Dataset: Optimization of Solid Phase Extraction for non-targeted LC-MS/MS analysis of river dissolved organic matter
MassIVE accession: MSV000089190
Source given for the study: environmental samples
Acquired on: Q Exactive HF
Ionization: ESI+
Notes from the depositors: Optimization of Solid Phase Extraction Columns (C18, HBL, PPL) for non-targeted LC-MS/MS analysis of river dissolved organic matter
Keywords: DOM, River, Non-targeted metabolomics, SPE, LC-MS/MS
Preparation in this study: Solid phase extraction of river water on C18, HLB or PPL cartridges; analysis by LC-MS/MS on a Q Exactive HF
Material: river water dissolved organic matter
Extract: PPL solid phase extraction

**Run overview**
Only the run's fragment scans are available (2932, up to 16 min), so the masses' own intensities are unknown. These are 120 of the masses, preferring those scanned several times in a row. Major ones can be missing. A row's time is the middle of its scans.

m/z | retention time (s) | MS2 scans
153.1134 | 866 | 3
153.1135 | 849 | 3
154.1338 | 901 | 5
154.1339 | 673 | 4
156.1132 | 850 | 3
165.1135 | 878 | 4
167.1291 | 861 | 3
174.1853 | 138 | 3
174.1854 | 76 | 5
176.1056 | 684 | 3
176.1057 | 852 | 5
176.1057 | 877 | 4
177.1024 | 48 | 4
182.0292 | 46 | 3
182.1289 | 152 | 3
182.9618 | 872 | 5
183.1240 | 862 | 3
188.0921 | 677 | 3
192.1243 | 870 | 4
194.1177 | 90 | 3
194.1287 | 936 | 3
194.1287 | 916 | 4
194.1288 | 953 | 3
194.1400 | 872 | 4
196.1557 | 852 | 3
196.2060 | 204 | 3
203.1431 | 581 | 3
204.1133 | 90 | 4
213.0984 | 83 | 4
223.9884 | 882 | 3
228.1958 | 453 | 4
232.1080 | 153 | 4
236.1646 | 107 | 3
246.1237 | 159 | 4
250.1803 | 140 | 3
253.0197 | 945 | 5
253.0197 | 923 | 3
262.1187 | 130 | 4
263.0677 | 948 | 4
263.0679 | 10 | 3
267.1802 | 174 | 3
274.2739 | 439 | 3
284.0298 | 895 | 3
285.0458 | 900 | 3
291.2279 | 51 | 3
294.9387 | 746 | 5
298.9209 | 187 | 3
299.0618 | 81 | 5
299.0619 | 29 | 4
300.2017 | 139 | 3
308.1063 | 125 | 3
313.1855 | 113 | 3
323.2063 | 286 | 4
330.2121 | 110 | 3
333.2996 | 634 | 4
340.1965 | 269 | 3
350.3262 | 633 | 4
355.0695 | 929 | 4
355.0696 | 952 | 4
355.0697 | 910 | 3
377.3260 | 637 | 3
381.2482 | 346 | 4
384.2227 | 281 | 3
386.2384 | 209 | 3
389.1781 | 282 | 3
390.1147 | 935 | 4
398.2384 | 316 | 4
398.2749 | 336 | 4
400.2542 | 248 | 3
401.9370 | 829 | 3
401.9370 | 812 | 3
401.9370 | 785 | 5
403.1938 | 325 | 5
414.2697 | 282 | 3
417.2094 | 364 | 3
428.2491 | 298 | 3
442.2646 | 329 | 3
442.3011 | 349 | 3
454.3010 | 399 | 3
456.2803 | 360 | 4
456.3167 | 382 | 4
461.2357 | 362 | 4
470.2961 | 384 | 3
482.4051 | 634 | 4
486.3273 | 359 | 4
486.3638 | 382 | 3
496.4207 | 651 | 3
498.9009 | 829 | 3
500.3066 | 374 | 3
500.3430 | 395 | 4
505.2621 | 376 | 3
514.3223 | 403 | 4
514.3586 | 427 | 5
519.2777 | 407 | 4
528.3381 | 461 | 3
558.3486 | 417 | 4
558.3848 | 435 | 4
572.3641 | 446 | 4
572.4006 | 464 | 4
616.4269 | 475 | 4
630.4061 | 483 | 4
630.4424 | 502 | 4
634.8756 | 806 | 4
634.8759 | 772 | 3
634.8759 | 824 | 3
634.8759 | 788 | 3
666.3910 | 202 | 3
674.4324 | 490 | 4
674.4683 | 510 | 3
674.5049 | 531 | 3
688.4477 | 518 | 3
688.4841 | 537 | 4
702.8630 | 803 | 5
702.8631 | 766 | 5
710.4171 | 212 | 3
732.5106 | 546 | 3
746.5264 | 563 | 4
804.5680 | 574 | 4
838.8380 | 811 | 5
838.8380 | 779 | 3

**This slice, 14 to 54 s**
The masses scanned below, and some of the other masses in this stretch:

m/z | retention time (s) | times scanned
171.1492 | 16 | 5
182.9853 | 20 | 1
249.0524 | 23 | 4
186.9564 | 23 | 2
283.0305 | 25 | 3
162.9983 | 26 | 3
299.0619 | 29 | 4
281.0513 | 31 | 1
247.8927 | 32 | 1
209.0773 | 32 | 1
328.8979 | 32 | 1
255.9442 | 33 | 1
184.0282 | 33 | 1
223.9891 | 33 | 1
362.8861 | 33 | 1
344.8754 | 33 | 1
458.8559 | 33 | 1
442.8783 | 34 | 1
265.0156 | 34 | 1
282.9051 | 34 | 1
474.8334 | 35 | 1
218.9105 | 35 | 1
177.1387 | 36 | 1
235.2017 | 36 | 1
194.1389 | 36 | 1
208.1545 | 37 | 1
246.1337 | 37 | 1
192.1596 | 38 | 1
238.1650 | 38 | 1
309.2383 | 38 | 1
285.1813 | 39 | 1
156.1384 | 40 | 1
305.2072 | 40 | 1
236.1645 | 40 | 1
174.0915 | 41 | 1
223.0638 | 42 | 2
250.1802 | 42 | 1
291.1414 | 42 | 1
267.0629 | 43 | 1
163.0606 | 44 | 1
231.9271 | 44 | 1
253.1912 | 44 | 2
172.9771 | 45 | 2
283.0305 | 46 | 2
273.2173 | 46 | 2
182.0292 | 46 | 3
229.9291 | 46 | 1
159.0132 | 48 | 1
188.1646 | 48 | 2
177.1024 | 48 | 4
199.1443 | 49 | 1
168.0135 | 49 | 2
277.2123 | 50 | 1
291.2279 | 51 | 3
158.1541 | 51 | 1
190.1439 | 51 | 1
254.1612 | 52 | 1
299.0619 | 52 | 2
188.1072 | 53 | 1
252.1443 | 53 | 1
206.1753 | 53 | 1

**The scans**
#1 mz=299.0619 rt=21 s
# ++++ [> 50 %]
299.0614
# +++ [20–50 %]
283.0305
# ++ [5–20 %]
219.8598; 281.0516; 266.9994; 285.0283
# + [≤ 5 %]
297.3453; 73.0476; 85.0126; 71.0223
Reads as metal adduct ion.

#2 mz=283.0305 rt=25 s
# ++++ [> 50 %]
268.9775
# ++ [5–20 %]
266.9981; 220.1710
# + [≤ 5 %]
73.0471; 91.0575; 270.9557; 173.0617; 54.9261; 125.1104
Reads as inorganic or metal-containing ion.

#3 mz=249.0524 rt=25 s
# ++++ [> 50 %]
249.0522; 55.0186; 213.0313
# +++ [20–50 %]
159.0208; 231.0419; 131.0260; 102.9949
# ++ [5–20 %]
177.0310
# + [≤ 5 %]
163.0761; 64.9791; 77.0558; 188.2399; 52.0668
Losses from the precursor: H2O to 231.0419, 2 H2O to 213.0313, C6H10O4 to 102.9949. Fragments: 213.0313 C9H10O4P+, 55.0186 C3H3O+. Tentative composition C9H14O6P+.

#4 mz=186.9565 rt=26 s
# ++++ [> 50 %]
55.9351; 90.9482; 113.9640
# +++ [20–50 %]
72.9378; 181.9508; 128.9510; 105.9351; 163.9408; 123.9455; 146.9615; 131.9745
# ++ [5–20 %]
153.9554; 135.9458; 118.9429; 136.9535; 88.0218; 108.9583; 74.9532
Reads as inorganic or metal-containing ion.

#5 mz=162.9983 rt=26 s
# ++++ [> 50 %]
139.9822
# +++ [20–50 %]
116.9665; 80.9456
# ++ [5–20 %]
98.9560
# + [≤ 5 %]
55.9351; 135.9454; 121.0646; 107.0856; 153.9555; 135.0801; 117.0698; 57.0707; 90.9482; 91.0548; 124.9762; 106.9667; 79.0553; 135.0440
Reads as inorganic or metal-containing ion.

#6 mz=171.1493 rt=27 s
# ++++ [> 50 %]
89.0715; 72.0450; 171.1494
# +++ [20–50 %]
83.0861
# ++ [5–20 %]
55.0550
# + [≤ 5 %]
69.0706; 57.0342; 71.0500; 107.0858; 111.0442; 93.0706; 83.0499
Assigned product ions: 89.0715 C3H9N2O+, 83.0861 C6H11+, 72.0450 C3H6NO+. Likely formula C9H18N2O ([M+H]+, ion C9H19N2O+).
Structure candidates for C9H18N2O [M+H]+, most likely first:
3-Cyclohexyl-1,1-dimethylurea, CN(C)C(=O)NC1CCCCC1, p=24%
something else, p=76%

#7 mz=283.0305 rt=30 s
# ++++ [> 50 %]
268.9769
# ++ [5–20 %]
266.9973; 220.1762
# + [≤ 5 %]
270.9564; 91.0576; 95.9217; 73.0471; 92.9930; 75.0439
Reads as inorganic or metal-containing ion.

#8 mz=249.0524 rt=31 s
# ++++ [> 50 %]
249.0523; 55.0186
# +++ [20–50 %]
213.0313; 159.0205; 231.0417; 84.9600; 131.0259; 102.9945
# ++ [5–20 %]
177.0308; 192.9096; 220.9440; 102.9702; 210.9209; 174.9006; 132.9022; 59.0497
Losses from the precursor: H2O to 231.0417, 2 H2O to 213.0313, C6H10O4 to 102.9945. Peaks explained: 231.0417 C9H12O5P+, 213.0313 C9H10O4P+, 159.0205 C6H8O3P+, 55.0186 C3H3O+. Tentative composition C9H14O6P+.

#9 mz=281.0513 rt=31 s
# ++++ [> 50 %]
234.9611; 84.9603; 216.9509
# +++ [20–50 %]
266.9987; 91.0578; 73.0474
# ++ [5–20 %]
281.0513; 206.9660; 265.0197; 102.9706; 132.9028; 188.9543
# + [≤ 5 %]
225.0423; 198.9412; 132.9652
Reads as siloxane background ion. This scan alone may not settle the call.

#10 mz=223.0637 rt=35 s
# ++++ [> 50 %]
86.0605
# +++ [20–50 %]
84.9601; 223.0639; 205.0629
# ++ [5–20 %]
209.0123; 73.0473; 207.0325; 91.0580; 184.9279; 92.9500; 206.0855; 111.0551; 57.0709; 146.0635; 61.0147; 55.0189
By mass alone: 111.0551 C5H7N2O+. Formula: undetermined. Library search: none.

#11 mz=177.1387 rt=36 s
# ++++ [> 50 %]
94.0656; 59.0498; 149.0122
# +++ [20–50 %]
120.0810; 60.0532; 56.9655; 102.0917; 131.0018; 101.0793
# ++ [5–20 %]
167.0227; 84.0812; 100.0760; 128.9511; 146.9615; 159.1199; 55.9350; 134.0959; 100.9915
By mass alone: 120.0810 C8H10N+, 94.0656 C6H8N+, 84.0812 C5H10N+. Commonly read as 120.0810 (phenylalanine immonium), 84.0812 (lysine or pipecolate immonium), though other structures fit. Formula: undetermined. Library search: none.

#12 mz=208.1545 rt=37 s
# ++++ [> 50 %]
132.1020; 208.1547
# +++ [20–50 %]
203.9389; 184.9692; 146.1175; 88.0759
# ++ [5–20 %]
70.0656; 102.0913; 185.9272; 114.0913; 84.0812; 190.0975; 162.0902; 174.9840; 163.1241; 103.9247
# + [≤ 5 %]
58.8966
Assigned product ions: 146.1175 C7H16NO2+, 132.1020 C6H14NO2+, 88.0759 C4H10NO+, 70.0656 C4H8N+. Likely formula C9H21NO4 ([M+H]+, ion C9H22NO4+).

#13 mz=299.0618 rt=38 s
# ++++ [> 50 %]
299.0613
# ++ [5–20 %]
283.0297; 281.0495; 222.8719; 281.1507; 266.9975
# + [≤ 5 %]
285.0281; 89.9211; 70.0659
Reads as inorganic or metal-containing ion. This scan alone may not settle the call.

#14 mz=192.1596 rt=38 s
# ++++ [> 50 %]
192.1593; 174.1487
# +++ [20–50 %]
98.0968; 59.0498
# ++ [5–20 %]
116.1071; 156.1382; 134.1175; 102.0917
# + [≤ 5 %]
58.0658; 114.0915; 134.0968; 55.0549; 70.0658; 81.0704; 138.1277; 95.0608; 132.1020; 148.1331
Losses from the precursor: H2O to 174.1487, 2 H2O to 156.1382. Assigned ions: 174.1487 C9H20NO2+, 98.0968 C6H12N+. Likely Triisopropanolamine, CC(O)CN(CC(C)O)CC(C)O (C9H21NO3, [M+H]+). Class: Organonitrogen compounds.
Structure candidates for C9H21NO3 [M+H]+, most likely first:
Triisopropanolamine, CC(O)CN(CC(C)O)CC(C)O, p=87%
something else, p=13%

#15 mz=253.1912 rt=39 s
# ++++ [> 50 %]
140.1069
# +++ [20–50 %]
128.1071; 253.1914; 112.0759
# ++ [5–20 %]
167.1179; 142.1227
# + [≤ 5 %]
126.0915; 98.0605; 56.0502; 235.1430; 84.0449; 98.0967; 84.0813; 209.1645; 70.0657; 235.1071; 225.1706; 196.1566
Peaks explained: 140.1069 C8H14NO+, 128.1071 C7H14NO+, 112.0759 C6H10NO+. Composition C14H25N2O2+; not identified further.

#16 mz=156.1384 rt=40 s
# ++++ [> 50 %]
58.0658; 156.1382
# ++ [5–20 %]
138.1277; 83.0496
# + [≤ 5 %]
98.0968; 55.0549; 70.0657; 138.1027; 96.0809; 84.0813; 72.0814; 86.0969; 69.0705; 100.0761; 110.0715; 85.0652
Comes out with scan 14, and the two masses fit one molecule, C9H21NO3, as [M+H]+ there and [M+H-2H2O]+ here. So this ion is probably C9H18NO+.

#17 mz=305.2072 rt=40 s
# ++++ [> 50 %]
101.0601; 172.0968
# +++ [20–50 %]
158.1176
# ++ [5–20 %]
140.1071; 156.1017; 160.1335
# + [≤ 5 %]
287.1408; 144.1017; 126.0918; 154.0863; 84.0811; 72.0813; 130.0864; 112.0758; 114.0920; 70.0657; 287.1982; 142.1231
Fragment formulas: 172.0968 C8H14NO3+, 158.1176 C8H16NO2+, 140.1071 C8H14NO+, 101.0601 C5H9O2+. Formula C14H28N2O5 ([M+H]+), rings plus double bonds: 2. No structure assigned.

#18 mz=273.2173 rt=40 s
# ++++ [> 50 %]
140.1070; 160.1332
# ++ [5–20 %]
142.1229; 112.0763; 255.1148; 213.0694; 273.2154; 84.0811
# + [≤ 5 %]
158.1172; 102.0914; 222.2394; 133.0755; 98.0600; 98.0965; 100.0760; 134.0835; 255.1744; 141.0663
Fragment formulas: 160.1332 C8H18NO2+, 158.1172 C8H16NO2+, 142.1229 C8H16NO+, 140.1070 C8H14NO+, 112.0763 C6H10NO+, 84.0811 C5H10N+. Composition C14H29N2O3+; not identified further.

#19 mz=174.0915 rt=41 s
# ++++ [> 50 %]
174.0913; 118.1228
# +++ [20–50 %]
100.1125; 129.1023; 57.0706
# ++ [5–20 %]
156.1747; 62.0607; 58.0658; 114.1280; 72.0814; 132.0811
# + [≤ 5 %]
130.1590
Tentative composition C11H12NO+. This spectrum alone may not be enough to confirm it.

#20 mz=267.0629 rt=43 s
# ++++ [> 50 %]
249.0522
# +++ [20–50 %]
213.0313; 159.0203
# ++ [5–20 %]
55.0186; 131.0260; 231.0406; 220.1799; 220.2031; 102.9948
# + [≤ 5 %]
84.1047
Losses from the precursor: H2O to 249.0522, 3 H2O to 213.0313. Fragment formulas: 249.0522 C9H14O6P+, 213.0313 C9H10O4P+, 159.0203 C6H8O3P+, 55.0186 C3H3O+. [M+H]+ of C9H15O7P; best candidate, uncertain: 3-[bis(2-carboxyethyl)phosphoryl]propanoic acid, O=C(O)CCP(=O)(CCC(=O)O)CCC(=O)O. Class: Carboxylic acids and derivatives.
Structure candidates for C9H15O7P [M+H]+, most likely first:
3-[bis(2-carboxyethyl)phosphoryl]propanoic acid, O=C(O)CCP(=O)(CCC(=O)O)CCC(=O)O, p=54%
something else, p=46%

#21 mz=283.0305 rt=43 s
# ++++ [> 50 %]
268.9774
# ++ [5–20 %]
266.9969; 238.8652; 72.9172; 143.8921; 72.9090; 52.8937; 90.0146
Reads as inorganic or metal-containing ion.

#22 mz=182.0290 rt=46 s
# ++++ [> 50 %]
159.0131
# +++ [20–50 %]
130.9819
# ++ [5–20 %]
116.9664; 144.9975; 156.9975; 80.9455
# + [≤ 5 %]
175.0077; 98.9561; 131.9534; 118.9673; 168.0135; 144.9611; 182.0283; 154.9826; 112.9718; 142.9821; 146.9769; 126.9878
Reads as inorganic or metal-containing ion. This scan alone may not settle the call.

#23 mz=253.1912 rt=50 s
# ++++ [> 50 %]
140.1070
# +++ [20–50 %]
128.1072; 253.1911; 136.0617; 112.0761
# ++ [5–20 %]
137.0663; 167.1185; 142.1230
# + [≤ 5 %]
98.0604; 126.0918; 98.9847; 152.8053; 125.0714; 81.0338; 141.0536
Fragment formulas: 140.1070 C8H14NO+, 128.1072 C7H14NO+. Tentative composition C14H25N2O2+.

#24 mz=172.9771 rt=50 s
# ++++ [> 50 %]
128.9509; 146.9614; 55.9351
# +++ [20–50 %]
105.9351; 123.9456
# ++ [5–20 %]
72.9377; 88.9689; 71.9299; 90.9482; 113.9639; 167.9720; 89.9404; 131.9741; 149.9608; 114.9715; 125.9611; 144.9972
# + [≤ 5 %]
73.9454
Reads as inorganic or metal-containing ion.

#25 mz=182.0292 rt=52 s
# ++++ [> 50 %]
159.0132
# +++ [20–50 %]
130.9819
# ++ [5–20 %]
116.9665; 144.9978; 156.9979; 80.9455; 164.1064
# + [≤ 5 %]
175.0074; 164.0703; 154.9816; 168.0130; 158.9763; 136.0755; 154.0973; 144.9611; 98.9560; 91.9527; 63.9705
Reads as inorganic or metal-containing ion. This scan alone may not settle the call.

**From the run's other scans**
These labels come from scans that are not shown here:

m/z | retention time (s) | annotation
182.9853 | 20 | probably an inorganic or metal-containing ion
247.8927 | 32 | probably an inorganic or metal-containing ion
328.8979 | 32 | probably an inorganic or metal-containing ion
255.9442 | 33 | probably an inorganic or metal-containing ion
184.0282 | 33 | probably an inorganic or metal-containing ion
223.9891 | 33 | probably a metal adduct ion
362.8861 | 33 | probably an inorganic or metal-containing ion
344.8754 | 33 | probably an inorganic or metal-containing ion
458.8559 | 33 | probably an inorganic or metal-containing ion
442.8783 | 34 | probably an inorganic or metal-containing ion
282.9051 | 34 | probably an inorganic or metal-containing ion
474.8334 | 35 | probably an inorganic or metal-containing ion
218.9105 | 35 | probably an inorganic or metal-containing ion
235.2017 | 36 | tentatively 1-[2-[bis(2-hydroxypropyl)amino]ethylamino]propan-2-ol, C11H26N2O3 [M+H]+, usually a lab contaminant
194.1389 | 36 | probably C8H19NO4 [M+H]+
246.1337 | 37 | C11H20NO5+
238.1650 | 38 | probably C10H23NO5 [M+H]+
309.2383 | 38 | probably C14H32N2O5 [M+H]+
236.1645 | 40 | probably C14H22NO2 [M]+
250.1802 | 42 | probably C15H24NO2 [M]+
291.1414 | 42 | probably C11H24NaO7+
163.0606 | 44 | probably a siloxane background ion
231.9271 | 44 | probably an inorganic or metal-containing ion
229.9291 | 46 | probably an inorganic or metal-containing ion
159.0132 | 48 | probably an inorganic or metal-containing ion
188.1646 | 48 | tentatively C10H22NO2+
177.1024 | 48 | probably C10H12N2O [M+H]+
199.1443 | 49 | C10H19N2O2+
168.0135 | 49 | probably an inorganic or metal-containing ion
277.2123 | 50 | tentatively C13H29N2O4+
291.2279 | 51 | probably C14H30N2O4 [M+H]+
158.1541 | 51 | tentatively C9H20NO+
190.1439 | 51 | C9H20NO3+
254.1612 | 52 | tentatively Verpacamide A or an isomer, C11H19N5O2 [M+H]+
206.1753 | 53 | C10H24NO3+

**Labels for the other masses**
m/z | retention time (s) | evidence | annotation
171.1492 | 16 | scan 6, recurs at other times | probably C9H18N2O [M+H]+ (perhaps background, or a peak's tail)
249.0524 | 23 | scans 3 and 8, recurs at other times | tentatively C9H14O6P+ (perhaps background, or a peak's tail)
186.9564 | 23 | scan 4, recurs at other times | probably an inorganic or metal-containing ion (perhaps background, or a peak's tail)
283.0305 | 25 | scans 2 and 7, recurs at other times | probably an inorganic or metal-containing ion (perhaps background, or a peak's tail)
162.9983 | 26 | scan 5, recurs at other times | probably an inorganic or metal-containing ion (perhaps background, or a peak's tail)
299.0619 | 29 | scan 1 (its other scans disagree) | probably a metal adduct ion
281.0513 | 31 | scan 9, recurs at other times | probably a siloxane background ion (perhaps background, or a peak's tail)
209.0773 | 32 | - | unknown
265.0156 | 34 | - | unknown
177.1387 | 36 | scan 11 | unknown
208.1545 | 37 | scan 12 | probably C9H21NO4 [M+H]+
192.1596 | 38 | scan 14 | likely Triisopropanolamine, C9H21NO3 [M+H]+, usually a lab contaminant
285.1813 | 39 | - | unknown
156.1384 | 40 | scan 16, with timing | probably [M+H-2H2O]+ of the molecule that gives 192.1596 (likely Triisopropanolamine), usually a lab contaminant
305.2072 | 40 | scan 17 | probably C14H28N2O5 [M+H]+
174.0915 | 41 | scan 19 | tentatively C11H12NO+
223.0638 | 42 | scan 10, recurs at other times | unknown (perhaps background, or a peak's tail)
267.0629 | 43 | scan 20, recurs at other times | tentatively 3-[bis(2-carboxyethyl)phosphoryl]propanoic acid, C9H15O7P [M+H]+ (perhaps background, or a peak's tail)
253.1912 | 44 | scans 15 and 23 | C14H25N2O2+
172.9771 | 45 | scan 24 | probably an inorganic or metal-containing ion
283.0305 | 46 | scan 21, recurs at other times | probably an inorganic or metal-containing ion (perhaps background, or a peak's tail)
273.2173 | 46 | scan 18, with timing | probably [M+H-H2O]+ of the molecule that gives 291.2279 (C14H30N2O4)
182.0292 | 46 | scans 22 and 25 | probably an inorganic or metal-containing ion
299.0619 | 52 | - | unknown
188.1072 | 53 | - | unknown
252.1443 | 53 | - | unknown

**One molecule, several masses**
- At 38 s, 2 masses probably come from one molecule, likely Triisopropanolamine (C9H21NO3), usually a lab contaminant: 192.1596 [M+H]+ and 156.1384 [M+H-2H2O]+.
- At 51 s, 2 masses probably come from one molecule, C14H30N2O4: 291.2279 [M+H]+ and 273.2173 [M+H-H2O]+.